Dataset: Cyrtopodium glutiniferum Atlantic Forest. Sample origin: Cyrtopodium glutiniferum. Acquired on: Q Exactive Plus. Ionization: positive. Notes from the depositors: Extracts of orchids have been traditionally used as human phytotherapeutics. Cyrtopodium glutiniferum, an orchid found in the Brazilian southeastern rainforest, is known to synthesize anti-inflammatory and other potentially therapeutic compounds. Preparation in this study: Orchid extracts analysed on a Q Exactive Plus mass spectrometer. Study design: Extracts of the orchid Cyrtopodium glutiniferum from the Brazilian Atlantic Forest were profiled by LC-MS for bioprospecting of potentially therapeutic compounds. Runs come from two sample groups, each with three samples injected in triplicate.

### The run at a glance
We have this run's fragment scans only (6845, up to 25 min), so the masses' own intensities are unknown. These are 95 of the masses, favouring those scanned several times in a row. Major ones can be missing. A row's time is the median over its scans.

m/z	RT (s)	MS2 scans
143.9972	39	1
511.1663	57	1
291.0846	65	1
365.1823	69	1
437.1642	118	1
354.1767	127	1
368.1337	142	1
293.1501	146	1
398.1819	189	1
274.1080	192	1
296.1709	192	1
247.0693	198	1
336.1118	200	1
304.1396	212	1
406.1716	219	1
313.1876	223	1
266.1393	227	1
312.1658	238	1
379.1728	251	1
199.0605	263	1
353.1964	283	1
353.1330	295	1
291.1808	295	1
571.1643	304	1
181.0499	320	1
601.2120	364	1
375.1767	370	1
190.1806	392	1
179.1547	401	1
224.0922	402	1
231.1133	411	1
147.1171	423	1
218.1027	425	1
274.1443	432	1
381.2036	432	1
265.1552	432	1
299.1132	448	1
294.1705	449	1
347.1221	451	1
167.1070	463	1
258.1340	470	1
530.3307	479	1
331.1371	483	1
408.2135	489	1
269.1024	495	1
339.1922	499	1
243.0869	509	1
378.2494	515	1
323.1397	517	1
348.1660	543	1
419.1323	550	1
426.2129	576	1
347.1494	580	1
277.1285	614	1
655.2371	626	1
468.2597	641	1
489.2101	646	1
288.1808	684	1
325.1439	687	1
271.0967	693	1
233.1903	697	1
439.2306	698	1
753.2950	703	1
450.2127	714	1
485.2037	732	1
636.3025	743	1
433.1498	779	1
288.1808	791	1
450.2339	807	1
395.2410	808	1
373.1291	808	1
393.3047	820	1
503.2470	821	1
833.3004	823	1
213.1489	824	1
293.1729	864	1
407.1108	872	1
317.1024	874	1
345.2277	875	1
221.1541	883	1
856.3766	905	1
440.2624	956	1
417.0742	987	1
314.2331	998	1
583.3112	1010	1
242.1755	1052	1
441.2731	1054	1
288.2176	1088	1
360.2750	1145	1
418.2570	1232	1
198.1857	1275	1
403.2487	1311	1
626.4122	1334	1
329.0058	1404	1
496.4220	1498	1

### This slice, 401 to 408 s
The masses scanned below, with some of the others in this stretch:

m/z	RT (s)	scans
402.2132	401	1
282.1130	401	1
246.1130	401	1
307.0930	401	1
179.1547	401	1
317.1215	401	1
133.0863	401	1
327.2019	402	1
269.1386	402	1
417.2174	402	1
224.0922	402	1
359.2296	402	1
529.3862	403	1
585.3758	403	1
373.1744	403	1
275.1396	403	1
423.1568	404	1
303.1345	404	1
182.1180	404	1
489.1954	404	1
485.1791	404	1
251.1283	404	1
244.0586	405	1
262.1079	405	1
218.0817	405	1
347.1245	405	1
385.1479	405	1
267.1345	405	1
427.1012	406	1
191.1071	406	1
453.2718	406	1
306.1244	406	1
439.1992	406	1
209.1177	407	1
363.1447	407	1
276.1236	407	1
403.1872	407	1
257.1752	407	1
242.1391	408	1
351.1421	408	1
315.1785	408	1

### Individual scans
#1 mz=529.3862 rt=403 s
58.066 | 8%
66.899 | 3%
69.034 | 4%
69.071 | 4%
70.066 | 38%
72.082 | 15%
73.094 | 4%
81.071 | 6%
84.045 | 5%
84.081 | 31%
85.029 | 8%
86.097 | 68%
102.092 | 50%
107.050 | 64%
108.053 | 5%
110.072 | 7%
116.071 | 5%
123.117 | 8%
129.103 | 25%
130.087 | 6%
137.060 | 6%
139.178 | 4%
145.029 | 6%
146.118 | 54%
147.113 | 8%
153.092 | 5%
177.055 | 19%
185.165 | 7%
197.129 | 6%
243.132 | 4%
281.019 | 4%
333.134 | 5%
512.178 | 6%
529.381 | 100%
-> Candidate ion formulas, none certain: C28H53N2O7+ 0.52. Assuming C28H53N2O7+: assigned product ions: 197.129 C10H17N2O2+, 185.165 C10H21N2O+, 177.055 C10H9O3+, 153.092 C9H13O2+, 147.113 C6H15N2O2+, 146.118 C7H16NO2+, 145.029 C9H5O2+, 137.060 C8H9O2+, 130.087 C6H12NO2+, 129.103 C6H13N2O+, 123.117 C9H15+, 116.071 C5H10NO2+, 107.050 C7H7O+, 102.092 C5H12NO+, 86.097 C5H12N+, 85.029 C4H5O2+, 84.081 C5H10N+, 84.045 C4H6NO+, 81.071 C6H9+, 72.082 C4H10N+, 70.066 C4H8N+, 69.071 C5H9+, 69.034 C4H5O+, 58.066 C3H8N+. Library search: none.

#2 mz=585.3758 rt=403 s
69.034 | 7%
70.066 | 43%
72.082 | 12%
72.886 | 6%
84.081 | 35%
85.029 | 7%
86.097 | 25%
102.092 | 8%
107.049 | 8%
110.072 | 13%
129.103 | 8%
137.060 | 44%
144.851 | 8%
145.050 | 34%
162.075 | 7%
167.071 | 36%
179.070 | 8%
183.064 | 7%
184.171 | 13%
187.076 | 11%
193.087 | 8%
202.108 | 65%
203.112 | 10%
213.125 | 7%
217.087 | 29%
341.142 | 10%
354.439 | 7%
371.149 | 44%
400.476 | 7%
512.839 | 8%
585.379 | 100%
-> Ion C30H53N2O9+, likely [M+H]+ of C30H52N2O9; structure open. This scan alone may not settle the call. (p = 0.73).
Fragment ions:
  585.379 C30H53N2O9+ (precursor)
  217.087 C13H13O3+
  213.125 C10H17N2O3+
  202.108 C9H16NO4+
  193.087 C11H13O3+
  187.076 C12H11O2+
  184.171 C11H22NO+
  167.071 C9H11O3+
  145.050 C6H9O4+
  137.060 C8H9O2+
  129.103 C6H13N2O+
  107.049 C7H7O+
  102.092 C5H12NO+
  86.097 C5H12N+
  85.029 C4H5O2+
  84.081 C5H10N+
  72.082 C4H10N+
  70.066 C4H8N+
  69.034 C4H5O+
Possible structures for C30H52N2O9 [M+H]+ (probability):
  CC1(C)CC(O)CC(C)(C)N1CCOC(=O)CCC(=O)OC1CC(C)(C)N(CCOC(=O)CCC(=O)O)C(C)(C)C1 (in silico) (0.12)
  not listed (0.88)

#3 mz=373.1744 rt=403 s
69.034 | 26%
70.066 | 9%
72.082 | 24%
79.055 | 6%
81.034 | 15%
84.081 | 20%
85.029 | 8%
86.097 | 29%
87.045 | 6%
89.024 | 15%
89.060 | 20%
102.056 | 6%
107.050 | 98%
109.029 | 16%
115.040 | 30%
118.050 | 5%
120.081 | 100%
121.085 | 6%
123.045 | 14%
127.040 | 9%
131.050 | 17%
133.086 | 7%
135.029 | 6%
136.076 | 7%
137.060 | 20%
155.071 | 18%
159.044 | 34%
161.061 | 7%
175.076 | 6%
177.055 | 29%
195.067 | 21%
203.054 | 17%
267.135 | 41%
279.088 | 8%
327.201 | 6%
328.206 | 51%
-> Fragments with one fitting formula: 155.071 C8H11O3+, 136.076 C8H10NO+, 133.086 C6H13O3+, 127.040 C6H7O3+, 123.045 C7H7O2+, 120.081 C8H10N+, 118.050 C4H8NO3+, 115.040 C5H7O3+, 109.029 C6H5O2+, 107.050 C7H7O+, 102.056 C4H8NO2+, 89.060 C4H9O2+, 89.024 C3H5O3+, 87.045 C4H7O2+, 86.097 C5H12N+, 85.029 C4H5O2+, 84.081 C5H10N+, 81.034 C5H5O+, 79.055 C6H7+, 72.082 C4H10N+. Often a marker: 120.081 (phenylalanine immonium), 89.060 (polyethylene glycol unit), 86.097 (leucine or isoleucine immonium); isomers are possible. Formula: undetermined. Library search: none.

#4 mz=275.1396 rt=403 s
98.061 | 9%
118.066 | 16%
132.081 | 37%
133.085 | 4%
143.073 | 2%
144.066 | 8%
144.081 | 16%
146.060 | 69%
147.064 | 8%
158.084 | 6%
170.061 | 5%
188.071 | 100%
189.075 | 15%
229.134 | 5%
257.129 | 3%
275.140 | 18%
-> Tentatively 3-(1H-indol-3-yl)-2-(2-methylpropanamido)propanoic acid, CC(C)C(=O)NC(Cc1c[nH]c2ccccc12)C(=O)O or a related isomer (C15H18N2O3, [M+H]+). (p = 0.52).
Fragment ions:
  275.140 C15H19N2O3+ (precursor)
  229.134 C14H17N2O+ (loss of CH2O2)
  188.071 C11H10NO2+ (loss of C4H9NO)
  170.061 C11H8NO+
  146.060 C9H8NO+
  144.081 C10H10N+
  144.066 C6H10NO3+
  132.081 C9H10N+
  118.066 C8H8N+
  98.061 C5H8NO+

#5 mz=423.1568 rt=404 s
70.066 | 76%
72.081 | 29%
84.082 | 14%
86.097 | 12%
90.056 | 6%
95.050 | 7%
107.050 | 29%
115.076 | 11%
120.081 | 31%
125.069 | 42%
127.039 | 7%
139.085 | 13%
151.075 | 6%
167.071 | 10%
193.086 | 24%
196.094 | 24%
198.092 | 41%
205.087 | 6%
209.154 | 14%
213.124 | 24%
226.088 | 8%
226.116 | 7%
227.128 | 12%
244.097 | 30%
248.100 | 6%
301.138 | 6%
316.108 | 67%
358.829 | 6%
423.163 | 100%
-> Fragments with one fitting formula: 167.071 C9H11O3+, 127.039 C6H7O3+, 120.081 C8H10N+, 115.076 C6H11O2+, 107.050 C7H7O+, 95.050 C6H7O+, 90.056 C3H8NO2+, 86.097 C5H12N+, 84.082 C5H10N+, 72.081 C4H10N+, 70.066 C4H8N+. Often a marker: 120.081 (phenylalanine immonium), 86.097 (leucine or isoleucine immonium), 84.082 (lysine or pipecolate immonium); isomers are possible. Formula: undetermined. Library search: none.

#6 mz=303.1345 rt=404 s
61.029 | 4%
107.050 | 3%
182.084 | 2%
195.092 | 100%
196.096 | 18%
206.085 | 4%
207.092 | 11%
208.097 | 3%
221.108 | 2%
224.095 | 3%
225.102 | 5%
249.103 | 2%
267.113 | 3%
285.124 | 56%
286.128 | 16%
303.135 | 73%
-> Tentatively Aspergillspin B, OCC(O)C(O)CC(O)c1nccc2c1[nH]c1ccccc12 (C16H18N2O4, [M+H]+). (p = 0.63).
Fragment ions:
  303.135 C16H19N2O4+ (precursor)
  285.124 C16H17N2O3+ (loss of H2O)
  207.092 C14H11N2+
  195.092 C13H11N2+
Possible structures for C16H18N2O4 [M+H]+ (probability):
  Aspergillspin B, OCC(O)C(O)CC(O)c1nccc2c1[nH]c1ccccc12 (0.63)
  not listed (0.37)

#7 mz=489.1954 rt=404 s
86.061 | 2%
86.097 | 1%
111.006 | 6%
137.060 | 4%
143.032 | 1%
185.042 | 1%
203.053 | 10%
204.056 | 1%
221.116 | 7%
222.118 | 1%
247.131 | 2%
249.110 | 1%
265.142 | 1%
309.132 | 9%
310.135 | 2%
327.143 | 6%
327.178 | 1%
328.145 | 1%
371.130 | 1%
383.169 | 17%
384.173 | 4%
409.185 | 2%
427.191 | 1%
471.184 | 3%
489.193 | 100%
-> Mass differences fit C6H10O5 to 327.143, C6H12O6 to 309.132. Fragments with one fitting formula: 86.061 C4H8NO+. Formula: undetermined. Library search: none.

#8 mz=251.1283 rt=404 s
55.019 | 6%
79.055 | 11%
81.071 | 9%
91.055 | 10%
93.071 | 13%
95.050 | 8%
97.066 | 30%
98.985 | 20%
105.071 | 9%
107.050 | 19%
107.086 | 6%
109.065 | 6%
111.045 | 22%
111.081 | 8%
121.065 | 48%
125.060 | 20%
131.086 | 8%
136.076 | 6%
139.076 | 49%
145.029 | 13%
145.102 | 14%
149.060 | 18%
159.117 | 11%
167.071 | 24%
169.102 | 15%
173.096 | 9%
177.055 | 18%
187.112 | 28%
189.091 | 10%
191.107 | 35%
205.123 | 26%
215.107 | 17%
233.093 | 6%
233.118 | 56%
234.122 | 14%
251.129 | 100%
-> Ion formula C14H19O4+; adduct and structure open. (p = 0.99).
Fragment ions:
  251.129 C14H19O4+ (precursor)
  233.118 C14H17O3+ (loss of H2O)
  215.107 C14H15O2+ (loss of 2 H2O)
  205.123 C13H17O2+ (loss of CH2O2)
  191.107 C12H15O2+ (loss of C2H4O2)
  189.091 C12H13O2+ (loss of C2H6O2)
  187.112 C13H15O+ (loss of CH2O2 + H2O)
  177.055 C10H9O3+ (loss of C4H10O)
  173.096 C12H13O+ (loss of C2H6O3)
  169.102 C13H13+
  167.071 C9H11O3+ (loss of C5H8O)
  159.117 C12H15+ (loss of C2H4O4)
  149.060 C9H9O2+
  145.102 C11H13+
  139.076 C8H11O2+
  131.086 C10H11+
  125.060 C7H9O2+
  121.065 C8H9O+
  111.081 C7H11O+
  111.045 C6H7O2+
  109.065 C7H9O+
  107.086 C8H11+
  107.050 C7H7O+
  105.071 C8H9+
  97.066 C6H9O+
  95.050 C6H7O+
  93.071 C7H9+
  91.055 C7H7+
  81.071 C6H9+
  79.055 C6H7+
  55.019 C3H3O+

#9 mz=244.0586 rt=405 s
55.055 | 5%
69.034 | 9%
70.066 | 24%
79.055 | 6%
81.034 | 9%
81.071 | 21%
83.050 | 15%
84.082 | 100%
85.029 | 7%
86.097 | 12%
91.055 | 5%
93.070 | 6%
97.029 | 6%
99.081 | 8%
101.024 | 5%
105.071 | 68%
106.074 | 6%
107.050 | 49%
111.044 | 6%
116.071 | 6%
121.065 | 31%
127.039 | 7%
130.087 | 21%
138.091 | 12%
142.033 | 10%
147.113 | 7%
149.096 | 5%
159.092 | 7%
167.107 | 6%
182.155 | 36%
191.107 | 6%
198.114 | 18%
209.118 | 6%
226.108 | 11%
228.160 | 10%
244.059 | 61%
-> Tentative composition C11H11NNaO4+. This ion alone may not settle the call.

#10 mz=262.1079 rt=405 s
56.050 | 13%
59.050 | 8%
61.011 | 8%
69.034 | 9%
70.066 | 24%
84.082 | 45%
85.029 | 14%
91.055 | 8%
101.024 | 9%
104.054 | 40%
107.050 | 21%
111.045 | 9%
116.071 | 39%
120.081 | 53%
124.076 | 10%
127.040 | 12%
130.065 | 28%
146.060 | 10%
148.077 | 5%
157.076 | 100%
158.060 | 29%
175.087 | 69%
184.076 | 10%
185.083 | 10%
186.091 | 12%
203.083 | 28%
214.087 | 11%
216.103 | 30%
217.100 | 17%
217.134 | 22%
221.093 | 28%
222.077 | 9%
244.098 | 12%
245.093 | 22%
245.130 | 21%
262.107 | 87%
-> Tentative composition C14H16NO4+. (p = 0.75).
Fragment ions:
  262.107 C14H16NO4+ (precursor)
  244.098 C14H14NO3+ (loss of H2O)
  222.077 C11H12NO4+ (loss of C3H4)
  216.103 C13H14NO2+ (loss of CH2O2)
  214.087 C13H12NO2+ (loss of CH4O2)
  186.091 C12H12NO+ (loss of C2H4O3)
  185.083 C9H13O4+ (loss of C5H3N)
  158.060 C10H8NO+
  148.077 C9H10NO+
  146.060 C9H8NO+
  130.065 C9H8N+
  127.040 C6H7O3+
  124.076 C7H10NO+
  120.081 C8H10N+
  116.071 C5H10NO2+
  111.045 C6H7O2+
  107.050 C7H7O+
  101.024 C4H5O3+
  91.055 C7H7+
  85.029 C4H5O2+
  84.082 C5H10N+
  70.066 C4H8N+
  69.034 C4H5O+
  59.050 C3H7O+
  56.050 C3H6N+

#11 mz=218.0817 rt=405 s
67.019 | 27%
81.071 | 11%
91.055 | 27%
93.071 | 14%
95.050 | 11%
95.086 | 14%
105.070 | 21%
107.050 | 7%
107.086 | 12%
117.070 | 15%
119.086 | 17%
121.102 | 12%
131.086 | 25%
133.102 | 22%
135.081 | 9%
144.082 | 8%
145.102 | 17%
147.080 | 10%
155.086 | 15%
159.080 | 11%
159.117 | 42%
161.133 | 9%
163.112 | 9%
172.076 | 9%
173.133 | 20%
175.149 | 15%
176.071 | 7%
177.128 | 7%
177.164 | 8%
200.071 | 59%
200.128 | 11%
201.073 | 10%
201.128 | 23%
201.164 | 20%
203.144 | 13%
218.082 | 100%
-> Tentative composition C12H12NO3+.

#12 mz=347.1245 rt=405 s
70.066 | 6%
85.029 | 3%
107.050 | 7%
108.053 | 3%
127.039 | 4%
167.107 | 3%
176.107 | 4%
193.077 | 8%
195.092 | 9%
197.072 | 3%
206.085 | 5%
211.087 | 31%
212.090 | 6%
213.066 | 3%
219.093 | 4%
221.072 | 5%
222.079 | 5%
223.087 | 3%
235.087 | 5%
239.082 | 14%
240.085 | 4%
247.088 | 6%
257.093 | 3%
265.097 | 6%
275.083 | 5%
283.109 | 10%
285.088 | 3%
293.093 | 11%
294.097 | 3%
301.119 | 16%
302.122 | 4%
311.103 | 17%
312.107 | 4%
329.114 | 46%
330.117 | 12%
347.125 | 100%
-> Ion C17H19N2O6+, likely [M+H]+ of C17H18N2O6; structure open. (p = 0.97).
Fragment ions:
  347.125 C17H19N2O6+ (precursor)
  329.114 C17H17N2O5+ (loss of H2O)
  311.103 C17H15N2O4+ (loss of 2 H2O)
  285.088 C15H13N2O4+ (loss of C2H6O2)
  283.109 C16H15N2O3+ (loss of CH2O2 + H2O)
  275.083 C17H11N2O2+
  257.093 C14H13N2O3+ (loss of C3H6O3)
  247.088 C16H11N2O+
  239.082 C14H11N2O2+
  235.087 C15H11N2O+
  222.079 C14H10N2O+•
  221.072 C14H9N2O+
  219.093 C15H11N2+
  213.066 C12H9N2O2+
  211.087 C13H11N2O+
  206.085 C14H10N2+•
  197.072 C12H9N2O+
  195.092 C13H11N2+
  193.077 C13H9N2+
  176.107 C11H14NO+
  167.107 C10H15O2+
  127.039 C6H7O3+
  107.050 C7H7O+
  85.029 C4H5O2+
  70.066 C4H8N+

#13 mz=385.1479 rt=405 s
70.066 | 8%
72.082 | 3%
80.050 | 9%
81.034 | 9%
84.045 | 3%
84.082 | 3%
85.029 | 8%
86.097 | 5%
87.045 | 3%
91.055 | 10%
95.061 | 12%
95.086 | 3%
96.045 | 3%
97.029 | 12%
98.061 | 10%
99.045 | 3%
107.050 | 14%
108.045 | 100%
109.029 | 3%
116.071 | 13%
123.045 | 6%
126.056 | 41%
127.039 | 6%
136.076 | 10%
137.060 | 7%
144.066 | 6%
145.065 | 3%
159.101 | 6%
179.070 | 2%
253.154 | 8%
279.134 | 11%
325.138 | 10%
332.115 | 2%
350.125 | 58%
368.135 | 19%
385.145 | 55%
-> Fragments with one fitting formula: 144.066 C6H10NO3+, 136.076 C8H10NO+, 127.039 C6H7O3+, 126.056 C6H8NO2+, 123.045 C7H7O2+, 116.071 C5H10NO2+, 108.045 C6H6NO+, 107.050 C7H7O+, 98.061 C5H8NO+, 97.029 C5H5O2+, 91.055 C7H7+, 86.097 C5H12N+, 85.029 C4H5O2+, 81.034 C5H5O+, 80.050 C5H6N+, 70.066 C4H8N+. Formula: undetermined. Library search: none.

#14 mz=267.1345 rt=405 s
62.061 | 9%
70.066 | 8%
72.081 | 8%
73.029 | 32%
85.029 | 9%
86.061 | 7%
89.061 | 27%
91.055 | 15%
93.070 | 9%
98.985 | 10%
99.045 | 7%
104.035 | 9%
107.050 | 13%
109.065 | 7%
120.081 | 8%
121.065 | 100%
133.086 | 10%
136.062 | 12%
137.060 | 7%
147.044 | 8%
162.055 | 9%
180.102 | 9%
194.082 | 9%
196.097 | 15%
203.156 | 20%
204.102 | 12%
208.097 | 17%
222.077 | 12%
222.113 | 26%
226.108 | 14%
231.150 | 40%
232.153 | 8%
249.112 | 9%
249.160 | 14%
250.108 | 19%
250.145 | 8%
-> Tentative composition C13H19N2O4+. (p = 0.60).
Fragment ions:
  250.108 C13H16NO4+ (loss of NH3)
  226.108 C11H16NO4+ (loss of C2H3N)
  222.113 C12H16NO3+ (loss of CH3NO)
  222.077 C11H12NO4+ (loss of C2H7N)
  204.102 C12H14NO2+ (loss of CH5NO2)
  196.097 C10H14NO3+ (loss of C3H5NO)
  194.082 C10H12NO3+ (loss of C3H7NO)
  180.102 C10H14NO2+ (loss of C3H5NO2)
  162.055 C9H8NO2+
  147.044 C9H7O2+
  137.060 C8H9O2+
  136.062 C4H10NO4+
  133.086 C6H13O3+
  121.065 C8H9O+
  120.081 C8H10N+
  109.065 C7H9O+
  107.050 C7H7O+
  104.035 C3H6NO3+
  99.045 C5H7O2+
  93.070 C7H9+
  91.055 C7H7+
  89.061 C4H9O2+
  86.061 C4H8NO+
  85.029 C4H5O2+
  73.029 C3H5O2+
  72.081 C4H10N+
  70.066 C4H8N+
  62.061 C2H8NO+
Possible structures for C13H18N2O4 [M+H]+ (probability):
  gamma-glutamyltyramine, NC(CCC(=O)NCCc1ccc(O)cc1)C(=O)O (0.15)
  NC(=O)CCC(NCCc1ccc(O)cc1)C(=O)O (0.10)
  N5-(4-methoxybenzyl)glutamine, COc1ccc(CNC(=O)CCC(N)C(=O)O)cc1 (0.10)
  not listed (0.65)

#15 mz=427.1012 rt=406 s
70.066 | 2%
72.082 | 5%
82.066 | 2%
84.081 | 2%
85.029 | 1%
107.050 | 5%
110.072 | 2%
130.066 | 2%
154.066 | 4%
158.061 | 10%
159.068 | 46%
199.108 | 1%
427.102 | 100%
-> Tentative composition C17H24KO10+. This ion alone may not settle the call.

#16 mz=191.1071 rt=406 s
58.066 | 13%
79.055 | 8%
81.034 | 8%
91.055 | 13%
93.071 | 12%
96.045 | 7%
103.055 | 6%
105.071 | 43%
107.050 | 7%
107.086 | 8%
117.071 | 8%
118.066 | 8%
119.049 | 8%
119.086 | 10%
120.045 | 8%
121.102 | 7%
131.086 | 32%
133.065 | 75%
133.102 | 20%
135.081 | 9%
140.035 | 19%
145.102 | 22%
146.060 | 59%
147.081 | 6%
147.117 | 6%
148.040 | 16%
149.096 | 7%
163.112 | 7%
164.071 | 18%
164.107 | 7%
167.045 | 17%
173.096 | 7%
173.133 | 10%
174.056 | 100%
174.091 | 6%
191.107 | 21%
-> Ion formula C12H15O2+; adduct and structure open.

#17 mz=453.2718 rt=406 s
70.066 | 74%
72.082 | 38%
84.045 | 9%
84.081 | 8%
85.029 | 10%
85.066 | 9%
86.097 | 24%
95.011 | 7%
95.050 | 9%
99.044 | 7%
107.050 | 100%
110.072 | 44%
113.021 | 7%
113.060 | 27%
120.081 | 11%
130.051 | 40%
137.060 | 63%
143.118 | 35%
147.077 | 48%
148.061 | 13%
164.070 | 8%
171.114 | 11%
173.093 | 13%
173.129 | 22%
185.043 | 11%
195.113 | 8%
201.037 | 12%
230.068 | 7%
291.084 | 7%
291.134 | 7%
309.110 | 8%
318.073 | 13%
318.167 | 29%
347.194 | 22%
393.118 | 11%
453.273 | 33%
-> Tentative composition C22H37N4O6+. (p = 0.51).
Fragment ions:
  453.273 C22H37N4O6+ (precursor)
  347.194 C14H27N4O6+
  318.167 C13H24N3O6+
  309.110 C14H17N2O6+
  230.068 C9H12NO6+
  195.113 C10H15N2O2+
  173.129 C8H17N2O2+
  173.093 C7H13N2O3+
  171.114 C8H15N2O2+
  148.061 C5H10NO4+
  147.077 C5H11N2O3+
  143.118 C7H15N2O+
  137.060 C8H9O2+
  130.051 C5H8NO3+
  120.081 C8H10N+
  113.060 C6H9O2+
  110.072 C5H8N3+
  107.050 C7H7O+
  99.044 C5H7O2+
  95.050 C6H7O+
  86.097 C5H12N+
  85.066 C5H9O+
  85.029 C4H5O2+
  84.081 C5H10N+
  84.045 C4H6NO+
  72.082 C4H10N+
  70.066 C4H8N+

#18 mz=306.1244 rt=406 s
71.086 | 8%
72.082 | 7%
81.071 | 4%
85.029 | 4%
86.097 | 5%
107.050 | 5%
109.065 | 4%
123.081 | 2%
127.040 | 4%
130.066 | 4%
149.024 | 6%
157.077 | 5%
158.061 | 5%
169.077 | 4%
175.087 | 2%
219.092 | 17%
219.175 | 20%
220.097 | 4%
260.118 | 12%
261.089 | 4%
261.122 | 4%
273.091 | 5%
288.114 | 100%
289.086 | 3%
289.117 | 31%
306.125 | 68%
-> Ion C18H16N3O2+, likely [M+H]+ of C18H15N3O2; structure open. (p = 0.81).
Fragment ions:
  306.125 C18H16N3O2+ (precursor)
  288.114 C18H14N3O+ (loss of H2O)
  158.061 C10H8NO+
  157.077 C10H9N2+
  107.050 C7H7O+
  85.029 C4H5O2+

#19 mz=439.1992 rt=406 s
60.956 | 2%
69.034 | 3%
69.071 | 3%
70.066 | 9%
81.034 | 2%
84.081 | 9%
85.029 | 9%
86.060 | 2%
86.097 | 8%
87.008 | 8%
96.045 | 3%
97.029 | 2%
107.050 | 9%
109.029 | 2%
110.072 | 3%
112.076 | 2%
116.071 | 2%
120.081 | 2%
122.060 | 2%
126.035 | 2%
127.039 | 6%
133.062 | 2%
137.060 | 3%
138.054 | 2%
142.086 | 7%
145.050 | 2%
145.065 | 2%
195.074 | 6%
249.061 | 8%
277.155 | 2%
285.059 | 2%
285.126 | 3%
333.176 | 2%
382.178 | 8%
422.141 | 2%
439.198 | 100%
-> Ion C18H32N4NaO5S+, likely [M+Na]+ of C18H32N4O5S; structure open. This ion alone may not settle the call. (p = 0.91).
Fragment ions:
  439.198 C18H32N4NaO5S+ (precursor)
  382.178 C16H29N3NaO4S+ (loss of C2H3NO)
  333.176 C17H25N4OS+
  285.126 C11H22N2NaO3S+
  249.061 C8H10N4NaO4+
  195.074 C4H11N4O5+
  145.065 C10H9O+
  142.086 C7H12NO2+
  138.054 C5H9NNaO2+
  137.060 C8H9O2+
  133.062 C4H9N2O3+
  127.039 C6H7O3+
  122.060 C7H8NO+
  120.081 C8H10N+
  116.071 C5H10NO2+
  112.076 C6H10NO+
  110.072 C5H8N3+
  109.029 C6H5O2+
  107.050 C7H7O+
  97.029 C5H5O2+
  96.045 C5H6NO+
  87.008 C3H3O3+
  86.097 C5H12N+
  86.060 C4H8NO+
  85.029 C4H5O2+
  84.081 C5H10N+
  81.034 C5H5O+
  70.066 C4H8N+
  69.071 C5H9+
  69.034 C4H5O+

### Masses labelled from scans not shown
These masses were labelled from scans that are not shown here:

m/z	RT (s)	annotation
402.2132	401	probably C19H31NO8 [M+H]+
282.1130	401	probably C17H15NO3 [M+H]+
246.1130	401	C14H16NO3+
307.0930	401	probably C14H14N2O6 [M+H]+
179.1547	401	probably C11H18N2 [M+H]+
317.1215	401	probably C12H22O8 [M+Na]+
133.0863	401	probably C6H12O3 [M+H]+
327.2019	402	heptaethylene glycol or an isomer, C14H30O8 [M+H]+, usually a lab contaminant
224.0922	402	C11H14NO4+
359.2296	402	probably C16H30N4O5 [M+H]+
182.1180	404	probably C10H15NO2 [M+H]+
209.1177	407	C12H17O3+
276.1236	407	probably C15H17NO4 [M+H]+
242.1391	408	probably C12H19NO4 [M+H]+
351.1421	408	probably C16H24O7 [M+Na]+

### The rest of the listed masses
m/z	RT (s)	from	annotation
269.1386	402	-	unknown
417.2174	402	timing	probably [M+H]+ of the molecule that gives 439.1992 (C18H32N4O5S)
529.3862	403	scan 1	unknown
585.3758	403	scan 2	probably C30H52N2O9 [M+H]+
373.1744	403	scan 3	unknown
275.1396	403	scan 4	tentatively 3-(1H-indol-3-yl)-2-(2-methylpropanamido)propanoic acid or an isomer, C15H18N2O3 [M+H]+
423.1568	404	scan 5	unknown
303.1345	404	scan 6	tentatively Aspergillspin B, C16H18N2O4 [M+H]+
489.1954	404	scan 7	unknown
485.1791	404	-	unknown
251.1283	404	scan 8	C14H19O4+
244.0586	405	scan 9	tentatively C11H11NNaO4+
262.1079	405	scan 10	tentatively C14H16NO4+
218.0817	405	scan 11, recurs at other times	tentatively C12H12NO3+ (perhaps background, or a peak's tail)
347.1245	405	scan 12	probably C17H18N2O6 [M+H]+
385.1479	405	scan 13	unknown
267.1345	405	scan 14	tentatively C13H19N2O4+
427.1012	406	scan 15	tentatively C17H24KO10+
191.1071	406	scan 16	probably C12H15O2+
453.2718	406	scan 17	tentatively C22H37N4O6+
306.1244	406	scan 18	probably C18H15N3O2 [M+H]+
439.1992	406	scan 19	probably C18H32N4O5S [M+Na]+
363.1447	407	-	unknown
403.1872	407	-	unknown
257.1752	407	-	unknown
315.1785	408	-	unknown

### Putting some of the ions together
- At 406 s, 2 masses probably come from one molecule, C18H32N4O5S: 439.1992 [M+Na]+ and 417.2174 [M+H]+.